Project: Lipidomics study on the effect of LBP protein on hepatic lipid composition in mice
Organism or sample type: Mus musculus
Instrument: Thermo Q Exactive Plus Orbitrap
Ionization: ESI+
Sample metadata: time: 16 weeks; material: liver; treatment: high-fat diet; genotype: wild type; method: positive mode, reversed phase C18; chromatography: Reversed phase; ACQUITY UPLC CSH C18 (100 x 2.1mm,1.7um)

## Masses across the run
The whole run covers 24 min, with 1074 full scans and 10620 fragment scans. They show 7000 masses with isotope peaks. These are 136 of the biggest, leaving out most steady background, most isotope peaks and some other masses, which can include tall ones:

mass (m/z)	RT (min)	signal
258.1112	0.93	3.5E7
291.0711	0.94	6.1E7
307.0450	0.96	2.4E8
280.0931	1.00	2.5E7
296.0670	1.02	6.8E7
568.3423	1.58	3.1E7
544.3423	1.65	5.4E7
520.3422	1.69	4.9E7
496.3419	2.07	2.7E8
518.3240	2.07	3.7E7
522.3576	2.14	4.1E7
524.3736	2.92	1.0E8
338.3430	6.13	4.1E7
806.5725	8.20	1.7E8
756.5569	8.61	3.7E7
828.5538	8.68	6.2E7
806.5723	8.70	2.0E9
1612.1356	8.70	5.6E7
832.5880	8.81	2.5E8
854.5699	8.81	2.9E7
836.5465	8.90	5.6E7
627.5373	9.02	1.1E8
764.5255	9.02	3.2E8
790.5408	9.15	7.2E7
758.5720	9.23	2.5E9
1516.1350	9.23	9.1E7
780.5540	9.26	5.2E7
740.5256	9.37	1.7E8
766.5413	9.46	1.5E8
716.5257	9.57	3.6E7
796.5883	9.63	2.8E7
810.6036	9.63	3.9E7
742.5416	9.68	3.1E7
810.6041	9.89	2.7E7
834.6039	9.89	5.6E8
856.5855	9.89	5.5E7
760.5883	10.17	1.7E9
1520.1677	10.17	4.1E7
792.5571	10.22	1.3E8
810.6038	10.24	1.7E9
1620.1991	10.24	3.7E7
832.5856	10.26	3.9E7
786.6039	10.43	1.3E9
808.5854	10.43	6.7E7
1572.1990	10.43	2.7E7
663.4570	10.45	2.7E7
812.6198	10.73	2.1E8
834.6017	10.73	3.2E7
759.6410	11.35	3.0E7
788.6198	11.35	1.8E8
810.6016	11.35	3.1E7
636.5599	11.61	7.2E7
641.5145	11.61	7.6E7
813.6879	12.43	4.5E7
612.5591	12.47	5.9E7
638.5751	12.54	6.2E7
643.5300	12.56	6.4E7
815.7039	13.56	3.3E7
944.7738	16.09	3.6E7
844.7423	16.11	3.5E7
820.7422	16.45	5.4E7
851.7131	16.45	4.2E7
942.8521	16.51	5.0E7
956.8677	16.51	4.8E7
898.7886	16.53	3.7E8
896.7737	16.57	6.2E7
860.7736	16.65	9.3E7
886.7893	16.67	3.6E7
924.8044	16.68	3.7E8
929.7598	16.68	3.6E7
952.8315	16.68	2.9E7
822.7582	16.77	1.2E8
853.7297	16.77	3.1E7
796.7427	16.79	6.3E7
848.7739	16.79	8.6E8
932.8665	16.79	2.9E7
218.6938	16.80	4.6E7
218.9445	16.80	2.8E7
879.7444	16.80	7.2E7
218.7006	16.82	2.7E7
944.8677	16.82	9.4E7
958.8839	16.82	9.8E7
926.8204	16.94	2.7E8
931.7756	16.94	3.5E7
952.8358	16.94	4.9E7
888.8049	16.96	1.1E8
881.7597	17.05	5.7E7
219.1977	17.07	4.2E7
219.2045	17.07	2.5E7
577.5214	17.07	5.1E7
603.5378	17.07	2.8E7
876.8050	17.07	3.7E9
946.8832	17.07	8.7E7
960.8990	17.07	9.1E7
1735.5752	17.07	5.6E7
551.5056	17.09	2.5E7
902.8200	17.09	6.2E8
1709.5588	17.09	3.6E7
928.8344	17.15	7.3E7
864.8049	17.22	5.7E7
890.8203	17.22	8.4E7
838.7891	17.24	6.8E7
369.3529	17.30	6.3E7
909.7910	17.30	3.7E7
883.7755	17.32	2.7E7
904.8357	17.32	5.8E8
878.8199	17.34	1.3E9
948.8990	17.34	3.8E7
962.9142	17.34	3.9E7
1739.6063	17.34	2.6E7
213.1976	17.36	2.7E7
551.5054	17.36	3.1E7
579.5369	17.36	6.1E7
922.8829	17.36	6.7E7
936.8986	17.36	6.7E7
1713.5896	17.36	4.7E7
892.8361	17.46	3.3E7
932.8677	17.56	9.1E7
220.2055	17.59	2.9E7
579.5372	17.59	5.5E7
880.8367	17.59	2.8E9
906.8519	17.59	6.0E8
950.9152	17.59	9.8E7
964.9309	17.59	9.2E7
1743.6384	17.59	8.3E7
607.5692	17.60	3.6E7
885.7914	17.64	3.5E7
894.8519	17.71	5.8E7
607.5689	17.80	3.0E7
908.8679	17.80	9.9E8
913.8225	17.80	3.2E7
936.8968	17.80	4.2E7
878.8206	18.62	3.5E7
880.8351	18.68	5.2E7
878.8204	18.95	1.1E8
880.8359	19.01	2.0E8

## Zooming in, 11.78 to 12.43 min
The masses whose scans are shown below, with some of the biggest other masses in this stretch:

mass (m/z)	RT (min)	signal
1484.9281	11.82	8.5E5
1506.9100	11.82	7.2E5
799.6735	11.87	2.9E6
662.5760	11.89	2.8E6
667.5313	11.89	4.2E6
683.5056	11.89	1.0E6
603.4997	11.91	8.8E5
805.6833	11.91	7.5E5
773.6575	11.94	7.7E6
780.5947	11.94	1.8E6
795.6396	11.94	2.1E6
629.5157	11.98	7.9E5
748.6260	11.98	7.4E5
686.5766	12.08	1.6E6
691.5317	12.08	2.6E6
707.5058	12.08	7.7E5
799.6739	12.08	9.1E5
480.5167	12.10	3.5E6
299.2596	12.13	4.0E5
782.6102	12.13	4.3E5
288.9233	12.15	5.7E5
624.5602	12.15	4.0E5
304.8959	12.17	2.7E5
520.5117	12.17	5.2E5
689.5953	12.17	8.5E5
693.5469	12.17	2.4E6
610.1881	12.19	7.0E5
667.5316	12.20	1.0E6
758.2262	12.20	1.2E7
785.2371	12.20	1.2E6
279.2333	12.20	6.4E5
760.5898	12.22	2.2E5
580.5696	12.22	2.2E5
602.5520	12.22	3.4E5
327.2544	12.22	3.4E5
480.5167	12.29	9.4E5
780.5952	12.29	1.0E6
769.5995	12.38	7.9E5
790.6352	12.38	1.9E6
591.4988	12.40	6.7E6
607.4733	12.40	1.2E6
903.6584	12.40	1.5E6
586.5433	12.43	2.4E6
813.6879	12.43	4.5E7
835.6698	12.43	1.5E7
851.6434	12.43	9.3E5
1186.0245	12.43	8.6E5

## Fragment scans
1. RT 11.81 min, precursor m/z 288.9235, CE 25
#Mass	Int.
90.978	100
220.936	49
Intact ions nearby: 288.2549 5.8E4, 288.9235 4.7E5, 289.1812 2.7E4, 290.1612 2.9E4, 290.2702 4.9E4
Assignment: Reads as inorganic or metal-containing ion.

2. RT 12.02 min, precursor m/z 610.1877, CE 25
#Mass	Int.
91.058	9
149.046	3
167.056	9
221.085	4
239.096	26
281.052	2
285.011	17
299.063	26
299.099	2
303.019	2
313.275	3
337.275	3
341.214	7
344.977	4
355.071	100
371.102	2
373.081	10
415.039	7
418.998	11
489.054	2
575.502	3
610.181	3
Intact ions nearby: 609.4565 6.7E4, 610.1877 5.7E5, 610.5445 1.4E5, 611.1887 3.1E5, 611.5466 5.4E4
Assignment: Reads as siloxane background ion.

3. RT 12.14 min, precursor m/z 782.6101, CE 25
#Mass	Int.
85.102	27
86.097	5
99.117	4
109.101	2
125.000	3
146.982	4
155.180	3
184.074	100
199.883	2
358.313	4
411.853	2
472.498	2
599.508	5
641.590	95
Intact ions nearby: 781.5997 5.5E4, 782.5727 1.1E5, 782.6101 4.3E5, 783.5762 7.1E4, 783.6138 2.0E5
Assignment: Composition C45H85NO7P+; not identified further.
Fragment ions:
m/z 641.590 C43H77O3+
m/z 599.508 C39H67O4+
m/z 358.313 C24H40NO+
m/z 184.074 C5H15NO4P+
m/z 86.097 C5H12N+
m/z 85.102 C6H13+

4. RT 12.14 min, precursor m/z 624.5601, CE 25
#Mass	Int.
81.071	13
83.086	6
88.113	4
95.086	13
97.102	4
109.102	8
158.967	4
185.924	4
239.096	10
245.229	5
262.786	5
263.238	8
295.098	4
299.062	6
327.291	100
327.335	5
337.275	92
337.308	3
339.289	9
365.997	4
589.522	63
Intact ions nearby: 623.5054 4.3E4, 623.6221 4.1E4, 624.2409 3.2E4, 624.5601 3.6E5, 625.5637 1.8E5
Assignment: diacylglycerol; DG 17:0_18:2; C38H70O5; [M+NH4]+.
Fragment ions:
m/z 589.522 C38H69O4+ loss of H2O + NH3
m/z 245.229 C18H29+
m/z 109.102 C8H13+
m/z 97.102 C7H13+
m/z 95.086 C7H11+
m/z 83.086 C6H11+
m/z 81.071 C6H9+

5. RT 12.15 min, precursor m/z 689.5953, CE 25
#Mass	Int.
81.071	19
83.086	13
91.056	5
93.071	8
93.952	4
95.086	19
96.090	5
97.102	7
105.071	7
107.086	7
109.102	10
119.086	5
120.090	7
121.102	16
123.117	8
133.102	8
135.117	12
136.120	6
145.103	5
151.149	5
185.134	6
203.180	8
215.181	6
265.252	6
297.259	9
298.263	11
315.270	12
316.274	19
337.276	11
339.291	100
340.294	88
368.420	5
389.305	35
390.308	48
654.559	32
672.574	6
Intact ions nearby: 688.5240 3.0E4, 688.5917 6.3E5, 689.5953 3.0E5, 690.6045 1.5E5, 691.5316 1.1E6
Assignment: Ion formula probably C43H78NO5+. What was isolated is the M+1 isotope of that ion.

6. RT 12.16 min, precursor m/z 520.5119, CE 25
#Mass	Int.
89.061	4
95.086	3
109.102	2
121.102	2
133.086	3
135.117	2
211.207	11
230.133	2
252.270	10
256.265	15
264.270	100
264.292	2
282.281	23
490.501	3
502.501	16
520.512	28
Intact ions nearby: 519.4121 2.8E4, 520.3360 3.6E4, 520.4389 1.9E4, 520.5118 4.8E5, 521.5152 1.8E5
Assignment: Level 3: Cer 18:1;O2/16:0 | C34H67NO3 | [M+H-H2O]+.
Fragment ions:
m/z 520.512 precursor
m/z 502.501 C34H64NO+ loss of H2O
m/z 282.281 C18H36NO+
m/z 256.265 C16H34NO+
m/z 252.270 C17H34N+
m/z 211.207 C14H27O+

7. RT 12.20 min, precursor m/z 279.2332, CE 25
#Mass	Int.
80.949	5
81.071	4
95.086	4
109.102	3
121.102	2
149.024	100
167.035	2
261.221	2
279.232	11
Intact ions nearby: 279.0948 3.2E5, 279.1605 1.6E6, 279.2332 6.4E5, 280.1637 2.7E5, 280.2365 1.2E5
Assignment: Composition C18H31O2+; not identified further. Much of the strong signal is not assigned to this ion. The spectrum may be mixed.

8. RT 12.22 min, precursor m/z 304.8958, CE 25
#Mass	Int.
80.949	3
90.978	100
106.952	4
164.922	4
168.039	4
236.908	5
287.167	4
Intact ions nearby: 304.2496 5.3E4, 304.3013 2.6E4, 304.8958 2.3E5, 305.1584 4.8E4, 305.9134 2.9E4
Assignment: Reads as inorganic or metal-containing ion. A better scan would help confirm this.

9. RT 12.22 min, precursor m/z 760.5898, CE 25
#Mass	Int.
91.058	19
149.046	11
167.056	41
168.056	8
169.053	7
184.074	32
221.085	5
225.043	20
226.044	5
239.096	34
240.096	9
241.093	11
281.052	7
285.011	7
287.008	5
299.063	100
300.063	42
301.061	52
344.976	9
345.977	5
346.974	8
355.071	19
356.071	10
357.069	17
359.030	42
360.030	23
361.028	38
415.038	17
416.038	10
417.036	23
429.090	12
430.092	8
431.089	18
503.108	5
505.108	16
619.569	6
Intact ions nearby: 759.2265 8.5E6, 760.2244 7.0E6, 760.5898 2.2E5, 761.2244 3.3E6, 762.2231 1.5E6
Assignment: Ion formula probably C42H83NO8P+. The spectrum may be mixed.

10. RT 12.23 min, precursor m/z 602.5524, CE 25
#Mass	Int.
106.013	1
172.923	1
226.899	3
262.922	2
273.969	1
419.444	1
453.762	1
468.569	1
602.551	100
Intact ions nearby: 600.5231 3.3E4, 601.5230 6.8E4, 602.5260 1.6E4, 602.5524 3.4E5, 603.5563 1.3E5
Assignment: Composition C37H73NNaO3+; not identified further. Another ion of the same compound would help confirm this.

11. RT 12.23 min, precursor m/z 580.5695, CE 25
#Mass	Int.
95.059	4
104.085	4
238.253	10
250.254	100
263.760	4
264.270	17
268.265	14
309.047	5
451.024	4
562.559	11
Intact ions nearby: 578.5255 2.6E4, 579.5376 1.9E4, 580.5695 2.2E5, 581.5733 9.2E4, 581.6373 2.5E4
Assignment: Ion C37H74NO3+, likely [M+H]+ of C37H73NO3; structure open. Likely class: Sphingolipids.
Fragment ions:
m/z 562.559 C37H72NO2+ loss of H2O
m/z 268.265 C17H34NO+
m/z 264.270 C18H34N+
m/z 250.254 C17H32N+

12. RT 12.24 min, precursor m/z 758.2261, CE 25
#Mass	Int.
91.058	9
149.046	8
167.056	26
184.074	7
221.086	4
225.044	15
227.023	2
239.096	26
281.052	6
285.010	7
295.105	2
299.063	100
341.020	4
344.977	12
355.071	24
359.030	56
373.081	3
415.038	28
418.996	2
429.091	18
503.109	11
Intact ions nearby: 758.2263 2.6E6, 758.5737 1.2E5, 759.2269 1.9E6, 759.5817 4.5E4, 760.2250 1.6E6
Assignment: Reads as siloxane background ion.

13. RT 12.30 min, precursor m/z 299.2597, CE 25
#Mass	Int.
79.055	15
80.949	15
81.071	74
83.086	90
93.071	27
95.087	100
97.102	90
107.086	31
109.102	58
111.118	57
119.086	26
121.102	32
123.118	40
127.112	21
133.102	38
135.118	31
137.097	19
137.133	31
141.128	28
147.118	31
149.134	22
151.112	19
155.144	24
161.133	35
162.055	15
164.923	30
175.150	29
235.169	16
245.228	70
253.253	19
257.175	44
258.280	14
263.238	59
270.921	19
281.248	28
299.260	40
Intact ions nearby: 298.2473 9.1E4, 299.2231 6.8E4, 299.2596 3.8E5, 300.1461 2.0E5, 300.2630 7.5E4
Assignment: Composition C18H35O3+; not identified further.
Fragment ions:
m/z 299.260 precursor
m/z 245.228 C18H29+ loss of 3 H2O
m/z 161.133 C12H17+
m/z 155.144 C10H19O+
m/z 151.112 C10H15O+
m/z 149.134 C11H17+
m/z 147.118 C11H15+
m/z 141.128 C9H17O+
m/z 137.133 C10H17+
m/z 137.097 C9H13O+
m/z 135.118 C10H15+
m/z 133.102 C10H13+
m/z 127.112 C8H15O+
m/z 123.118 C9H15+
m/z 121.102 C9H13+
m/z 119.086 C9H11+
m/z 111.118 C8H15+
m/z 109.102 C8H13+
m/z 107.086 C8H11+
m/z 97.102 C7H13+
m/z 95.087 C7H11+
m/z 93.071 C7H9+
m/z 83.086 C6H11+
m/z 81.071 C6H9+
m/z 79.055 C6H7+

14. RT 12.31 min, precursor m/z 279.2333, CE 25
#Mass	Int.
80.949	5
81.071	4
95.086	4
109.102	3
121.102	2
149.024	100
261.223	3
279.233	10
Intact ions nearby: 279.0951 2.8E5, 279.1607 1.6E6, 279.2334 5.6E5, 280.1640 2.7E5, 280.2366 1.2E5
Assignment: Composition C18H31O2+; not identified further. A better scan would help confirm this. Much of the strong signal is not assigned to this ion. The spectrum may be mixed.

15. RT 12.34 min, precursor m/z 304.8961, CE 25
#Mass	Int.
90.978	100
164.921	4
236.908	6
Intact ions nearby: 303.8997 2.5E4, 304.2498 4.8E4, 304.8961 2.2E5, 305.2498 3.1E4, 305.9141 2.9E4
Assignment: Reads as inorganic or metal-containing ion. A better scan would help confirm this.

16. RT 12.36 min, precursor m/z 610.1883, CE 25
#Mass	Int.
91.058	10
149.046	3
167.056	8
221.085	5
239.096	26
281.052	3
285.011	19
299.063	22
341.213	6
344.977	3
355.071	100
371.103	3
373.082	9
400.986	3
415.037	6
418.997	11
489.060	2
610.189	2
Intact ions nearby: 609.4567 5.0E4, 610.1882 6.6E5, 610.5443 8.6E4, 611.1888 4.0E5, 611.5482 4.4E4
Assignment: Reads as siloxane background ion.

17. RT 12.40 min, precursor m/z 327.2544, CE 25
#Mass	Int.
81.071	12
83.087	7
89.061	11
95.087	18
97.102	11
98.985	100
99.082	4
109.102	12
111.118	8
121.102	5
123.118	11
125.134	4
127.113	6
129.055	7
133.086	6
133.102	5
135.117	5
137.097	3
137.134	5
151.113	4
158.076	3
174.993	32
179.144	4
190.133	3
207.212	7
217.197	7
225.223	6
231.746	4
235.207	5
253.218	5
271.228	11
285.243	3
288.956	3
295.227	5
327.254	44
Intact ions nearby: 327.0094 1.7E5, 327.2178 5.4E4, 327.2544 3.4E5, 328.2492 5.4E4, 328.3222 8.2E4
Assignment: Composition C19H35O4+; not identified further. A better scan would help confirm this.

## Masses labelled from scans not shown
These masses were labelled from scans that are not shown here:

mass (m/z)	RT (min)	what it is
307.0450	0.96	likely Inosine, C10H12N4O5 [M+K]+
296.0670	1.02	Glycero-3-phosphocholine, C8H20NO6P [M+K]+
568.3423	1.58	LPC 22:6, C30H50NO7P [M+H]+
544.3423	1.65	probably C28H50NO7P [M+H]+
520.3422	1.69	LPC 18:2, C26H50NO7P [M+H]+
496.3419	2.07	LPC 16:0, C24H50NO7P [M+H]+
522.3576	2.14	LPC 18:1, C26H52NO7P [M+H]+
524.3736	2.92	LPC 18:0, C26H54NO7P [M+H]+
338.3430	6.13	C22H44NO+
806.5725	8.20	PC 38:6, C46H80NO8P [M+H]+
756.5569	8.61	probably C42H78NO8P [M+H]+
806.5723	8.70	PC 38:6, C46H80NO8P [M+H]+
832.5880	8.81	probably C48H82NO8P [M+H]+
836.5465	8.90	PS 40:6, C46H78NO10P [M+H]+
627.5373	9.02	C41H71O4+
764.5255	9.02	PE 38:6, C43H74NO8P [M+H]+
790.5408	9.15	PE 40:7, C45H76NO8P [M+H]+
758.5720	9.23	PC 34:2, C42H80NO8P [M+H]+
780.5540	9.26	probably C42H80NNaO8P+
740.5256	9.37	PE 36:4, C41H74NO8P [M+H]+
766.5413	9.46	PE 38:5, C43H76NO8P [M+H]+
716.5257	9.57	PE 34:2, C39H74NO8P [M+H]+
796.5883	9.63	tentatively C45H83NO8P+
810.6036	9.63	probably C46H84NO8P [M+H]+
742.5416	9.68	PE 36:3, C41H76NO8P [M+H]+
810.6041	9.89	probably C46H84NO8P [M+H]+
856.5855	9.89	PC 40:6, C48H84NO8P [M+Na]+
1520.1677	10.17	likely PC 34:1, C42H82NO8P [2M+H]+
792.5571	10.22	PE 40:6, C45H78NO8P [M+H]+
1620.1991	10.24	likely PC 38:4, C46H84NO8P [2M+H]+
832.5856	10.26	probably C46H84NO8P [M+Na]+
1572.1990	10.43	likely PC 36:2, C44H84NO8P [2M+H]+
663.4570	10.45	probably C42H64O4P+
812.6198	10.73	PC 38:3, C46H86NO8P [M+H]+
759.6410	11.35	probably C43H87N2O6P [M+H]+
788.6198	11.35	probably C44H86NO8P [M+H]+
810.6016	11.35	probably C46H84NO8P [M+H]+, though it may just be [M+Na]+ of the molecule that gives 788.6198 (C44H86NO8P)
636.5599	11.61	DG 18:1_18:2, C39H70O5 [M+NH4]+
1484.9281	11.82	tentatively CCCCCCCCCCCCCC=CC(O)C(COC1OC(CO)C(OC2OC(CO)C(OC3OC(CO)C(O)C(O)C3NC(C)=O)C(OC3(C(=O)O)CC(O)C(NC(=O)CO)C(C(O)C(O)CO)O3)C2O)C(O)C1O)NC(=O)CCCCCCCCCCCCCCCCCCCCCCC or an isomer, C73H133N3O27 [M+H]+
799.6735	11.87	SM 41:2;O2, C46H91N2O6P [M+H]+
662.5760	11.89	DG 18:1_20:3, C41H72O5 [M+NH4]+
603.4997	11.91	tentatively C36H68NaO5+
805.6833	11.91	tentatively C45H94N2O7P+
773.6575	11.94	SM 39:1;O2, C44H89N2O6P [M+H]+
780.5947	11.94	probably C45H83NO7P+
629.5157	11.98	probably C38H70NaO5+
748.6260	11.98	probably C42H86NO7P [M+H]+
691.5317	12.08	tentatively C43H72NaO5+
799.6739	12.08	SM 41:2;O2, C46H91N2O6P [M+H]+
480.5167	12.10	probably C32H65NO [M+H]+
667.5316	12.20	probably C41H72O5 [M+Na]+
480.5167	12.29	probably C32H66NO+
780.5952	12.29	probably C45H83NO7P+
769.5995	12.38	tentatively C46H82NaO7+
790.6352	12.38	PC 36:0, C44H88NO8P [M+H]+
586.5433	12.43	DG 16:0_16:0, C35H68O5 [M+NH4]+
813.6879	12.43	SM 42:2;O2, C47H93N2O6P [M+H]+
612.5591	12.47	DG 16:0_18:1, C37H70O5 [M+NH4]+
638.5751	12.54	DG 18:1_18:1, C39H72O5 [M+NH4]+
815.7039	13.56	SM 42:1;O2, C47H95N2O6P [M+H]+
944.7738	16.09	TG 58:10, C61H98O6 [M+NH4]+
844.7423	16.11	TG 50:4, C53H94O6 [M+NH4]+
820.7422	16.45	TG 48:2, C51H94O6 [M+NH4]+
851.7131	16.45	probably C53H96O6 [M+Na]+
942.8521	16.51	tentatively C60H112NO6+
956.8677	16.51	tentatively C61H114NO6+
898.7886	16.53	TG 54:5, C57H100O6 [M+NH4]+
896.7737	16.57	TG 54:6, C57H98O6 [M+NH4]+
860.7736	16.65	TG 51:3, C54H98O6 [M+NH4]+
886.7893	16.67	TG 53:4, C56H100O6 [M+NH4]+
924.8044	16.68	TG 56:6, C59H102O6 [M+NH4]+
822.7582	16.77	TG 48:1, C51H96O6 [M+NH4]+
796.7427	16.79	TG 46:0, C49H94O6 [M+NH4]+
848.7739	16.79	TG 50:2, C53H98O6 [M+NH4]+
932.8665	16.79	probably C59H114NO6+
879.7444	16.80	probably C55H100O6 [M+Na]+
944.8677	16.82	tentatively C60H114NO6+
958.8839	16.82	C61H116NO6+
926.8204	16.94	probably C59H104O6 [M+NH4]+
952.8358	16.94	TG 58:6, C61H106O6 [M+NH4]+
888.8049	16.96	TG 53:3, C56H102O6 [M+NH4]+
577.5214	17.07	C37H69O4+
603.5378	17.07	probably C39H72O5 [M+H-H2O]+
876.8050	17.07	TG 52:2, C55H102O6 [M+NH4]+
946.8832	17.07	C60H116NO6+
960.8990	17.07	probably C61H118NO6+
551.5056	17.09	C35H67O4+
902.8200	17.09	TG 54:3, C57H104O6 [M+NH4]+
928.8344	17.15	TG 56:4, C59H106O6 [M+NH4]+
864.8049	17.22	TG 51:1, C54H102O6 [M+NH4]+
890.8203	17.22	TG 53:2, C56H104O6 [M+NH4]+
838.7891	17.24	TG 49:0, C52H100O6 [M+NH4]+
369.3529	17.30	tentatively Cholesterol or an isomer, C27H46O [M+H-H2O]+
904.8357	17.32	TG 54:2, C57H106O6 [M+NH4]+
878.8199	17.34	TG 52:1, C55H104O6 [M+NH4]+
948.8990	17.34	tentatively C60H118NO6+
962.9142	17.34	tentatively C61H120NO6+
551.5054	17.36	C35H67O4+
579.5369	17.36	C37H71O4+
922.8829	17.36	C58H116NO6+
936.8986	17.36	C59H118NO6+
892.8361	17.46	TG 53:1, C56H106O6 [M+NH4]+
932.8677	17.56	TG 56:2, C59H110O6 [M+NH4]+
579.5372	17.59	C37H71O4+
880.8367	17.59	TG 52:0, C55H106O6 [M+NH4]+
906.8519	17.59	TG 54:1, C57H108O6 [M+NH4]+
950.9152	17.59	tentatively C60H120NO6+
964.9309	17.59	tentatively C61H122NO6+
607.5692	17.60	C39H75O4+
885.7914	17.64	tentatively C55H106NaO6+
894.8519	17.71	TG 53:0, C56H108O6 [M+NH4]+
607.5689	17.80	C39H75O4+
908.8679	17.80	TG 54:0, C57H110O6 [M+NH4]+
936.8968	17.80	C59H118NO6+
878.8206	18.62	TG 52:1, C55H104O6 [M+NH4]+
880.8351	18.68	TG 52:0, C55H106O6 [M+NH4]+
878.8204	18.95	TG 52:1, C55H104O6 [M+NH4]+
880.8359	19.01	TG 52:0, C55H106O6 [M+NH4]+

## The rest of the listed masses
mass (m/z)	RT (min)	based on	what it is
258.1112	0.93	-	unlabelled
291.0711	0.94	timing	probably [M+Na]+ of the molecule that gives 307.0450 (likely Inosine)
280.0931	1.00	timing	probably [M+Na]+ of the molecule that gives 296.0670 (Glycero-3-phosphocholine)
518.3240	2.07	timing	probably [M+Na]+ of the molecule that gives 496.3419 (LPC 16:0)
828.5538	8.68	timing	probably [M+Na]+ of the molecule that gives 806.5723 (PC 38:6)
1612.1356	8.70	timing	probably [2M+H]+ of the molecule that gives 806.5723 (PC 38:6)
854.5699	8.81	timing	probably [M+Na]+ of the molecule that gives 832.5880 (C48H82NO8P)
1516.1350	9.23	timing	probably [2M+H]+ of the molecule that gives 758.5720 (PC 34:2)
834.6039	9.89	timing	probably [M+H]+ of the molecule that gives 856.5855 (PC 40:6)
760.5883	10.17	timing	probably [M+H]+ of the molecule that gives 1520.1677 (likely PC 34:1)
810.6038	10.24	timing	probably [M+H]+ of the molecule that gives 1620.1991 (likely PC 38:4)
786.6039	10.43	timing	probably [M+H]+ of the molecule that gives 1572.1990 (likely PC 36:2)
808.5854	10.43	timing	probably [M+Na]+ of the molecule that gives 1572.1990 (likely PC 36:2)
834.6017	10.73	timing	probably [M+Na]+ of the molecule that gives 812.6198 (PC 38:3)
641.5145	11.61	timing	probably [M+Na]+ of the molecule that gives 636.5599 (DG 18:1_18:2)
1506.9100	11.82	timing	probably [M+Na]+ of the molecule that gives 1484.9281 (C73H133N3O27)
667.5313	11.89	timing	probably [M+Na]+ of the molecule that gives 662.5760 (DG 18:1_20:3)
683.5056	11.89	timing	probably [M+K]+ of the molecule that gives 662.5760 (DG 18:1_20:3)
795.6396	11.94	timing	probably [M+Na]+ of the molecule that gives 773.6575 (SM 39:1;O2)
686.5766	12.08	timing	probably [M+NH4]+ of the molecule that gives 691.5317 (tentatively C43H72O5)
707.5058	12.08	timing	probably [M+K]+ of the molecule that gives 691.5317 (tentatively C43H72O5)
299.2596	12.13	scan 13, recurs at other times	C18H35O3+ (perhaps background, or a peak's tail)
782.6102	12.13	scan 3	C45H85NO7P+
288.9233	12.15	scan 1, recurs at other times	probably an inorganic or metal-containing ion (perhaps background, or a peak's tail)
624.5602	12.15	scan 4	DG 17:0_18:2, C38H70O5 [M+NH4]+
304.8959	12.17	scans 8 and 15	probably an inorganic or metal-containing ion
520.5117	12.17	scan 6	Cer 18:1;O2/16:0, C34H67NO3 [M+H-H2O]+
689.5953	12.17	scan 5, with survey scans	probably an isotope peak of 688.5918
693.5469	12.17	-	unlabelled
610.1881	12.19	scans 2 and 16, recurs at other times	probably a siloxane background ion (perhaps background, or a peak's tail)
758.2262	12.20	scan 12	probably a siloxane background ion
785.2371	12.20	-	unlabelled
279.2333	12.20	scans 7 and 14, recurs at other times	probably C18H31O2+ (the spectrum may be mixed) (perhaps background, or a peak's tail)
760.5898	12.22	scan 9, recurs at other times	tentatively C42H83NO8P+ (the spectrum may be mixed) (perhaps background, or a peak's tail)
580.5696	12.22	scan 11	probably C37H73NO3 [M+H]+
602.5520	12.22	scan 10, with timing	probably [M+Na]+ of the molecule that gives 580.5696 (C37H73NO3)
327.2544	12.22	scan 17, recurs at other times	probably C19H35O4+ (perhaps background, or a peak's tail)
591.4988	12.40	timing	probably [M+Na]+ of the molecule that gives 586.5433 (DG 16:0_16:0)
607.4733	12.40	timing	probably [M+K]+ of the molecule that gives 586.5433 (DG 16:0_16:0)
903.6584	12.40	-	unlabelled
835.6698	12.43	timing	probably [M+Na]+ of the molecule that gives 813.6879 (SM 42:2;O2)
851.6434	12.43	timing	probably [M+K]+ of the molecule that gives 813.6879 (SM 42:2;O2)
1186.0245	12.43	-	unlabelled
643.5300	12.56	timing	probably [M+Na]+ of the molecule that gives 638.5751 (DG 18:1_18:1)
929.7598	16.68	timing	probably [M+Na]+ of the molecule that gives 924.8044 (TG 56:6)
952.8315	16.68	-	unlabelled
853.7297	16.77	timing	probably [M+Na]+ of the molecule that gives 848.7739 (TG 50:2)
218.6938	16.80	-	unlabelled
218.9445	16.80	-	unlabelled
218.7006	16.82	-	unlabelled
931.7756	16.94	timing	probably [M+Na]+ of the molecule that gives 926.8204 (C59H104O6)
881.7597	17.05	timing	probably [M+Na]+ of the molecule that gives 876.8050 (TG 52:2)
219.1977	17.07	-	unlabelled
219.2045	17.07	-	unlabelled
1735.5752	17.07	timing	probably [2M+NH4]+ of the molecule that gives 876.8050 (TG 52:2)
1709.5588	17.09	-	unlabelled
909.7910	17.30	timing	probably [M+Na]+ of the molecule that gives 904.8357 (TG 54:2)
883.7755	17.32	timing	probably [M+Na]+ of the molecule that gives 878.8199 (TG 52:1)
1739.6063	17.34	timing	probably [2M+NH4]+ of the molecule that gives 878.8199 (TG 52:1)
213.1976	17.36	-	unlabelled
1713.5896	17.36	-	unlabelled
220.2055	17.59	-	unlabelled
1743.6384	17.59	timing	probably [2M+NH4]+ of the molecule that gives 880.8367 (TG 52:0)
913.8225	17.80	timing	probably [M+Na]+ of the molecule that gives 908.8679 (TG 54:0)

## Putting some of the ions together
- At 0.96 min, 2 masses probably come from one molecule, likely Inosine (C10H12N4O5): 307.0450 [M+K]+ and 291.0711 [M+Na]+.
- At 1.02 min, 2 masses probably come from one molecule, Glycero-3-phosphocholine (C8H20NO6P): 296.0670 [M+K]+ and 280.0931 [M+Na]+.
- At 2.07 min, 2 masses probably come from one molecule, LPC 16:0 (C24H50NO7P): 496.3419 [M+H]+ and 518.3240 [M+Na]+.
- At 8.70 min, 3 masses probably come from one molecule, PC 38:6 (C46H80NO8P): 806.5723 [M+H]+, 828.5538 [M+Na]+ and 1612.1356 [2M+H]+.
- At 8.81 min, 2 masses probably come from one molecule, C48H82NO8P: 832.5880 [M+H]+ and 854.5699 [M+Na]+.
- At 9.23 min, 2 masses probably come from one molecule, PC 34:2 (C42H80NO8P): 758.5720 [M+H]+ and 1516.1350 [2M+H]+.
- At 9.89 min, 2 masses probably come from one molecule, PC 40:6 (C48H84NO8P): 856.5855 [M+Na]+ and 834.6039 [M+H]+.
- At 10.17 min, 2 masses probably come from one molecule, likely PC 34:1 (C42H82NO8P): 1520.1677 [2M+H]+ and 760.5883 [M+H]+.
- At 10.24 min, 2 masses probably come from one molecule, likely PC 38:4 (C46H84NO8P): 1620.1991 [2M+H]+ and 810.6038 [M+H]+.
- At 10.43 min, 3 masses probably come from one molecule, likely PC 36:2 (C44H84NO8P): 1572.1990 [2M+H]+, 786.6039 [M+H]+ and 808.5854 [M+Na]+.
- At 10.73 min, 2 masses probably come from one molecule, PC 38:3 (C46H86NO8P): 812.6198 [M+H]+ and 834.6017 [M+Na]+.
- At 11.61 min, 2 masses probably come from one molecule, DG 18:1_18:2 (C39H70O5): 636.5599 [M+NH4]+ and 641.5145 [M+Na]+.
- At 11.82 min, 2 masses probably come from one molecule, tentatively CCCCCCCCCCCCCC=CC(O)C(COC1OC(CO)C(OC2OC(CO)C(OC3OC(CO)C(O)C(O)C3NC(C)=O)C(OC3(C(=O)O)CC(O)C(NC(=O)CO)C(C(O)C(O)CO)O3)C2O)C(O)C1O)NC(=O)CCCCCCCCCCCCCCCCCCCCCCC or an isomer (C73H133N3O27): 1484.9281 [M+H]+ and 1506.9100 [M+Na]+.
- At 11.89 min, 3 masses probably come from one molecule, DG 18:1_20:3 (C41H72O5): 662.5760 [M+NH4]+, 667.5313 [M+Na]+ and 683.5056 [M+K]+.
- At 11.94 min, 2 masses probably come from one molecule, SM 39:1;O2 (C44H89N2O6P): 773.6575 [M+H]+ and 795.6396 [M+Na]+.
- At 12.08 min, 3 masses probably come from one molecule, C43H72O5: 691.5317 [M+Na]+, 686.5766 [M+NH4]+ and 707.5058 [M+K]+.
- At 12.22 min, 2 masses probably come from one molecule, C37H73NO3: 580.5696 [M+H]+ and 602.5520 [M+Na]+.
- At 12.43 min, 3 masses probably come from one molecule, SM 42:2;O2 (C47H93N2O6P): 813.6879 [M+H]+, 835.6698 [M+Na]+ and 851.6434 [M+K]+.
- At 12.43 min, 3 masses probably come from one molecule, DG 16:0_16:0 (C35H68O5): 586.5433 [M+NH4]+, 591.4988 [M+Na]+ and 607.4733 [M+K]+.
- At 12.54 min, 2 masses probably come from one molecule, DG 18:1_18:1 (C39H72O5): 638.5751 [M+NH4]+ and 643.5300 [M+Na]+.
- At 16.68 min, 2 masses probably come from one molecule, TG 56:6 (C59H102O6): 924.8044 [M+NH4]+ and 929.7598 [M+Na]+.
- At 16.79 min, 2 masses probably come from one molecule, TG 50:2 (C53H98O6): 848.7739 [M+NH4]+ and 853.7297 [M+Na]+.
- At 16.94 min, 2 masses probably come from one molecule, C59H104O6: 926.8204 [M+NH4]+ and 931.7756 [M+Na]+.
- At 17.07 min, 3 masses probably come from one molecule, TG 52:2 (C55H102O6): 876.8050 [M+NH4]+, 881.7597 [M+Na]+ and 1735.5752 [2M+NH4]+.
- At 17.32 min, 2 masses probably come from one molecule, TG 54:2 (C57H106O6): 904.8357 [M+NH4]+ and 909.7910 [M+Na]+.
- At 17.34 min, 3 masses probably come from one molecule, TG 52:1 (C55H104O6): 878.8199 [M+NH4]+, 883.7755 [M+Na]+ and 1739.6063 [2M+NH4]+.
- At 17.59 min, 2 masses probably come from one molecule, TG 52:0 (C55H106O6): 880.8367 [M+NH4]+ and 1743.6384 [2M+NH4]+.
- At 17.80 min, 2 masses probably come from one molecule, TG 54:0 (C57H110O6): 908.8679 [M+NH4]+ and 913.8225 [M+Na]+.